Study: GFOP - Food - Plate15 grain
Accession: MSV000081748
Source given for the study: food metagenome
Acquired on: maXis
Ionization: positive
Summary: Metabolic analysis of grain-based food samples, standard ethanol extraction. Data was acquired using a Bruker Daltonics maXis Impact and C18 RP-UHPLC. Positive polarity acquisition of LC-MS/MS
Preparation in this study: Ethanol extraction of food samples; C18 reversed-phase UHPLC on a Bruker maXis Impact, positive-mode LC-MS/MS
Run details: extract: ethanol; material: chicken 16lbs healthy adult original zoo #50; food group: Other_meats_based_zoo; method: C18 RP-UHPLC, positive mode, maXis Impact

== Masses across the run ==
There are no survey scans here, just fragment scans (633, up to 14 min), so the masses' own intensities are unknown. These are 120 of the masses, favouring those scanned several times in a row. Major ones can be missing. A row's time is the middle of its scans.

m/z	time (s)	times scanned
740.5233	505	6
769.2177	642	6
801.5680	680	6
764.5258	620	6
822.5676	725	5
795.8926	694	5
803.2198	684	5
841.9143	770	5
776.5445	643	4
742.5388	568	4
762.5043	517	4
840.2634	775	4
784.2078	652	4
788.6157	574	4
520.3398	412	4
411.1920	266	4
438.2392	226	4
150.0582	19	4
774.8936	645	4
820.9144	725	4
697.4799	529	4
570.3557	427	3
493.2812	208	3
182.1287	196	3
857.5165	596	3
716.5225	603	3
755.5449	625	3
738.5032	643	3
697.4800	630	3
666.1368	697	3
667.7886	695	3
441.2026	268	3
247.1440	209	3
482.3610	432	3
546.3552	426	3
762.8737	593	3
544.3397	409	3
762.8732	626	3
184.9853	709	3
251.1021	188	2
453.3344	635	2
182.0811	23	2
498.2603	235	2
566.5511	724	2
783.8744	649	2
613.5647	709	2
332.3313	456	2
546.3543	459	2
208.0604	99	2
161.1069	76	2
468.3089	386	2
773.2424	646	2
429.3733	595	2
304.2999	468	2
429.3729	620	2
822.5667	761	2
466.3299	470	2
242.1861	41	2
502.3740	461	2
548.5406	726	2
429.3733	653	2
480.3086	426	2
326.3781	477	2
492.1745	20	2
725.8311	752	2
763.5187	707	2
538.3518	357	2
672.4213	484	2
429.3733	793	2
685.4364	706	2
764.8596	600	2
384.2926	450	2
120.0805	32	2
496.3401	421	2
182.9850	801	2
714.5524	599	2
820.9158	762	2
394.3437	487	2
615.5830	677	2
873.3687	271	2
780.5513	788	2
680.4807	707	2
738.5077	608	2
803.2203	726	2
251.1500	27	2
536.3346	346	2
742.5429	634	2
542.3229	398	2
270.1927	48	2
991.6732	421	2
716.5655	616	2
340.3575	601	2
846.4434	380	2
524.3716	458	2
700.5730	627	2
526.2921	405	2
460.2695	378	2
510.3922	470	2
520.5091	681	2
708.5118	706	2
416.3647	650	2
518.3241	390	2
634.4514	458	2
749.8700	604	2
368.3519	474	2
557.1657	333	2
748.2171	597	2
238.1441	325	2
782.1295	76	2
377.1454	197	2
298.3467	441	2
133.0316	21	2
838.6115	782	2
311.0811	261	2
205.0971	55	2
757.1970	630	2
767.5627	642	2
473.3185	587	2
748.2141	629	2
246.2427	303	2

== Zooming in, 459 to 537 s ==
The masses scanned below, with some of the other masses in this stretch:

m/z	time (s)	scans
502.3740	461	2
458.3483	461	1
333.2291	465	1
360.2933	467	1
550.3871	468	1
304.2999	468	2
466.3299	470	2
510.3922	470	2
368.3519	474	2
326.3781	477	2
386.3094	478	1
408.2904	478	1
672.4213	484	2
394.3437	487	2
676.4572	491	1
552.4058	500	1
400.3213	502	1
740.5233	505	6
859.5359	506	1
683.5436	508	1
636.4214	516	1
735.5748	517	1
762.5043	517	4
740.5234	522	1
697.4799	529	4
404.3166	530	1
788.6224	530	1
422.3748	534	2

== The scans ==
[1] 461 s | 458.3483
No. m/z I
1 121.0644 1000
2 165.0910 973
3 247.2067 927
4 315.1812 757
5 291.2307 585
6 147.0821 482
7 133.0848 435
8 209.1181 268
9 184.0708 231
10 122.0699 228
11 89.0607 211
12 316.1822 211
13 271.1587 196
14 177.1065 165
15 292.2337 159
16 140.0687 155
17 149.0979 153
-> Ion formula probably C25H48NO6+. Another ion of the same compound would help confirm this.

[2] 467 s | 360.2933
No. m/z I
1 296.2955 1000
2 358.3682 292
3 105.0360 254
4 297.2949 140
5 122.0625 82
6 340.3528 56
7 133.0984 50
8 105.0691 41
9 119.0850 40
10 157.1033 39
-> Ion formula probably C20H42NO2S+. Confidence 0.73.
Peak assignments:
  296.2955 = C19H38NO+ (loss of CH4OS)
  122.0625 = C4H12NOS+
  119.0850 = C9H11+
  105.0691 = C8H9+
  105.0360 = C4H9OS+

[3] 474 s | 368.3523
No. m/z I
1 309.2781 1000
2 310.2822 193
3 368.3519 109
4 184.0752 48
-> Likely formula C23H46NO2 ([M]+, ion C23H46NO2+). Confidence 0.83.
Peak assignments:
  368.3519 = C23H46NO2+ (precursor)
  309.2781 = C20H37O2+ (loss of C3H9N)

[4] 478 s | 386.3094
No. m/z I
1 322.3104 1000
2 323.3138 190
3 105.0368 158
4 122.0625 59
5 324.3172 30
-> Likely formula C22H43NO2S ([M+H]+, ion C22H44NO2S+). Confidence 0.82.
Peak assignments:
  322.3104 = C21H40NO+ (loss of CH4OS)
  122.0625 = C4H12NOS+
  105.0368 = C4H9OS+
Ranked candidates for C22H43NO2S [M+H]+:
  CCCCCCCCC=CCCCCCCCC(=O)NCCCS(C)=O (in silico) (0.19)
  something else (0.81)

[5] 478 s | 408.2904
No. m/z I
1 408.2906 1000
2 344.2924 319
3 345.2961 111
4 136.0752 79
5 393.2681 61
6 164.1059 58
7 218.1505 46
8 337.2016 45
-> Appears at about the same time as scan 4, and the two masses fit one molecule, C22H43NO2S, as [M+H]+ there and [M+Na]+ here. That would make the ion C22H43NNaO2S+.
Peak assignments:
  408.2906 = C22H43NNaO2S+ (precursor)
  344.2924 = C21H39NNaO+ (loss of CH4OS)
  218.1505 = C12H21NNaO+
  164.1059 = C10H14NO+
  136.0752 = C8H10NO+

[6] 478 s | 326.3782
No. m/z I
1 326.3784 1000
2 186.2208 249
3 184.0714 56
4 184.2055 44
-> [M]+ of C22H48N; probably Didecyl-dimethylammonium, CCCCCCCCCC[N+](C)(C)CCCCCCCCCC or a near isomer. Confidence 0.88. Likely class: Organonitrogen compounds.
Peak assignments:
  326.3784 = C22H48N+ (precursor)
  186.2208 = C12H28N+
  184.2055 = C12H26N+

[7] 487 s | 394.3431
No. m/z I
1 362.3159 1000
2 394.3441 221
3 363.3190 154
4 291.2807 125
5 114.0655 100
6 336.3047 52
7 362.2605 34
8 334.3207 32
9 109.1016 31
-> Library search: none. Candidate ion formulas, none certain: C23H44N3O2+, score 0.49. Neutral losses: CH4O to 362.3159. Fragments with one fitting formula: 114.0655 C4H8N3O+.

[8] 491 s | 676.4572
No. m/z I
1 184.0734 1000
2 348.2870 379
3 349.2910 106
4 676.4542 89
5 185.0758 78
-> Likely formula C35H66NO9P ([M+H]+, ion C35H67NO9P+). Confidence 0.75. Likely class: Glycerophospholipids.
Peak assignments:
  676.4542 = C35H67NO9P+ (precursor)
  184.0734 = C5H15NO4P+

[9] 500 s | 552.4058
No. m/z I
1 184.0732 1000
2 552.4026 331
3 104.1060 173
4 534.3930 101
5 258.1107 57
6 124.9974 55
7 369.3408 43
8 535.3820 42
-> Tentatively the lipid LPC 20:0 (C28H58NO7P, [M+H]+). Confidence 0.57.
Peak assignments:
  552.4026 = C28H59NO7P+ (precursor)
  534.3930 = C28H57NO6P+ (loss of H2O)
  258.1107 = C8H21NO6P+
  184.0732 = C5H15NO4P+
  104.1060 = C5H14NO+

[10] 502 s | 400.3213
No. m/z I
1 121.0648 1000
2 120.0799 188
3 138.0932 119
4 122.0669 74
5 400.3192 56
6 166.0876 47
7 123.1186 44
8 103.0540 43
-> Likely formula C26H41NO2 ([M+H]+, ion C26H42NO2+). Confidence 0.75.
Peak assignments:
  400.3192 = C26H42NO2+ (precursor)
  121.0648 = C8H9O+
  120.0799 = C8H10N+
  103.0540 = C8H7+

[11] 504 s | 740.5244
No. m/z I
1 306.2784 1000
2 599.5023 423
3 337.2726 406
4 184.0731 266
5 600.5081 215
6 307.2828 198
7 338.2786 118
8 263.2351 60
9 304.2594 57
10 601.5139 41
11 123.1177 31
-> Composition C41H75NO8P+; not identified further. Confidence 1.00. Likely class: Glycerophospholipids.
Peak assignments:
  600.5081 = C39H68O4+•
  599.5023 = C39H67O4+
  337.2726 = C21H37O3+
  306.2784 = C20H36NO+
  184.0731 = C5H15NO4P+

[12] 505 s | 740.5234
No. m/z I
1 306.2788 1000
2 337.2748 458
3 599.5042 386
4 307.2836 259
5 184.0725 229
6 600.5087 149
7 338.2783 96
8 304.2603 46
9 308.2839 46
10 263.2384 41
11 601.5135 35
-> Composition C41H75NO8P+; not identified further. Confidence 1.00. Likely class: Glycerophospholipids.
Peak assignments:
  599.5042 = C39H67O4+
  306.2788 = C20H36NO+
  184.0725 = C5H15NO4P+

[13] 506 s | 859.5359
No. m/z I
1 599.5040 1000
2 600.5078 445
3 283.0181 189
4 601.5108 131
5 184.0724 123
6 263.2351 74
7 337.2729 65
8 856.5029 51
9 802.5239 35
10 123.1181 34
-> Tentatively the lipid PI 36:4 (C45H79O13P, [M+H]+). Confidence 0.59.
Peak assignments:
  599.5040 = C39H67O4+
  337.2729 = C21H37O3+

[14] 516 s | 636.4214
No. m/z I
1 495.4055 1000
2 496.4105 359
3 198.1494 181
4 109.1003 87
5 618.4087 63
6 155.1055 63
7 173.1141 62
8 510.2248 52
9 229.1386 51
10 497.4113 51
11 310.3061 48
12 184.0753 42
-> Tentatively the lipid PE 27:1;O (C32H62NO9P, [M+H]+). Confidence 0.75.
Peak assignments:
  495.4055 = C30H55O5+
  198.1494 = C11H20NO2+
  184.0753 = C12H10NO+
  155.1055 = C9H15O2+
  109.1003 = C8H13+

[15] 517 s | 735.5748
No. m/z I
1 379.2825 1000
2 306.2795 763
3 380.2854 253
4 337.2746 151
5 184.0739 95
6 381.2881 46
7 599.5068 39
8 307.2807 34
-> Ion formula probably C42H80NaO8+. Confidence 0.79.
Peak assignments:
  337.2746 = C21H37O3+

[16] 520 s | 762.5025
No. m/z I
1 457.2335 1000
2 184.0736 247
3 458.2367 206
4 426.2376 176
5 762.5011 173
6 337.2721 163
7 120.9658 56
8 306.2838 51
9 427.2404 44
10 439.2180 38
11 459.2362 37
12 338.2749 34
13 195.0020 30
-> Tentatively LNAPE 18:2/N-18:2, CCCCCC=CCC=CCCCCCCCC(=O)NCCOP(=O)(O)OCC(O)COC(=O)CCCCCCCC=CCC=CCCCCC or a related isomer (C41H74NO8P, [M+Na]+). Confidence 0.67. Likely class: Glycerophospholipids.
Peak assignments:
  762.5011 = C41H74NNaO8P+ (precursor)
  426.2376 = C20H38NNaO5P+

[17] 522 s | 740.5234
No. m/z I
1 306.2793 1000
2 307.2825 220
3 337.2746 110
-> Comes out with scan 16, and the two masses fit one molecule, C41H74NO8P, as [M+Na]+ there and [M+H]+ here. Tentatively LNAPE 18:2/N-18:2, CCCCCC=CCC=CCCCCCCCC(=O)NCCOP(=O)(O)OCC(O)COC(=O)CCCCCCCC=CCC=CCCCCC or a related isomer (C41H74NO8P, [M+H]+). Confidence 0.66. Likely class: Glycerophospholipids.
Peak assignments:
  337.2746 = C21H37O3+
  306.2793 = C20H36NO+

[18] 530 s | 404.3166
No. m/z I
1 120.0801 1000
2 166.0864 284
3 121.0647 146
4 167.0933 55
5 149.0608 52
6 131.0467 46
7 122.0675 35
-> Tentatively Phe-C16:0, CCCCCCCCCCCCCCCC(=O)NC(Cc1ccccc1)C(=O)O or a related isomer (C25H41NO3, [M+H]+). Confidence 0.60. Likely class: Carboxylic acids and derivatives.
Peak assignments:
  166.0864 = C9H12NO2+
  121.0647 = C8H9O+
  120.0801 = C8H10N+

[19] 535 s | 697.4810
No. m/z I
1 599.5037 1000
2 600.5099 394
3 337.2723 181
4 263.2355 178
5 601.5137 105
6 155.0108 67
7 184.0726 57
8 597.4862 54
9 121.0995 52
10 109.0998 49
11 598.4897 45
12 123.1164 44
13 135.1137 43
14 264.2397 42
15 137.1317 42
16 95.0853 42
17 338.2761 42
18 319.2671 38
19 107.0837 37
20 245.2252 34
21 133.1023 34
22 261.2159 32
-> Tentatively the lipid PA 36:4 (C39H69O8P, [M+H]+). Confidence 0.52.
Peak assignments:
  599.5037 = C39H67O4+ (loss of H3PO4)
  597.4862 = C39H65O4+
  337.2723 = C21H37O3+
  155.0108 = C3H8O5P+
  137.1317 = C10H17+
  123.1164 = C9H15+
  95.0853 = C7H11+

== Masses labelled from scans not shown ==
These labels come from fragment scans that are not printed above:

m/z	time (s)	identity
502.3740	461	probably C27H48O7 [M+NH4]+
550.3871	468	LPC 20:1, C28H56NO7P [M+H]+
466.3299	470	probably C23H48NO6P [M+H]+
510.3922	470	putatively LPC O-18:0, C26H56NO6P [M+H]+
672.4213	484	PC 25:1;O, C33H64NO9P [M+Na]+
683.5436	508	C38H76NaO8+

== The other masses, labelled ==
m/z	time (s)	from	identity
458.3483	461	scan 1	tentatively C25H48NO6+
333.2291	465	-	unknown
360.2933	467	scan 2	tentatively C20H42NO2S+
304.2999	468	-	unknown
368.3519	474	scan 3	probably C23H46NO2 [M]+
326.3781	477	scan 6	likely Didecyl-dimethylammonium or an isomer, C22H48N [M]+, usually a lab contaminant
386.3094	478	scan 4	probably C22H43NO2S [M+H]+
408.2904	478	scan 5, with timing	probably [M+Na]+ of the molecule that gives 386.3094 (C22H43NO2S)
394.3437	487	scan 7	unknown
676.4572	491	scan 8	probably C35H66NO9P [M+H]+
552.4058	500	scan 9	tentatively LPC 20:0, C28H58NO7P [M+H]+
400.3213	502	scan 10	probably C26H41NO2 [M+H]+
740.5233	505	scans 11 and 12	C41H75NO8P+
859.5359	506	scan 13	tentatively PI 36:4, C45H79O13P [M+H]+
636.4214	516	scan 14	tentatively PE 27:1;O, C32H62NO9P [M+H]+
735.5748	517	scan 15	tentatively C42H80NaO8+
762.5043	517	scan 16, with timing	probably [M+Na]+ of the molecule that gives 740.5234 (tentatively LNAPE 18:2/N-18:2 or an isomer)
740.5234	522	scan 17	tentatively LNAPE 18:2/N-18:2 or an isomer, C41H74NO8P [M+H]+
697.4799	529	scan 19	tentatively PA 36:4, C39H69O8P [M+H]+
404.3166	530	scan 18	tentatively Phe-C16:0 or an isomer, C25H41NO3 [M+H]+
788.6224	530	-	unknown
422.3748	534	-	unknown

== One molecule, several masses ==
- At 478 s, 2 masses probably come from one molecule, C22H43NO2S: 386.3094 [M+H]+ and 408.2904 [M+Na]+.
- At 522 s, 2 masses probably come from one molecule, tentatively LNAPE 18:2/N-18:2 or an isomer (C41H74NO8P): 740.5234 [M+H]+ and 762.5043 [M+Na]+.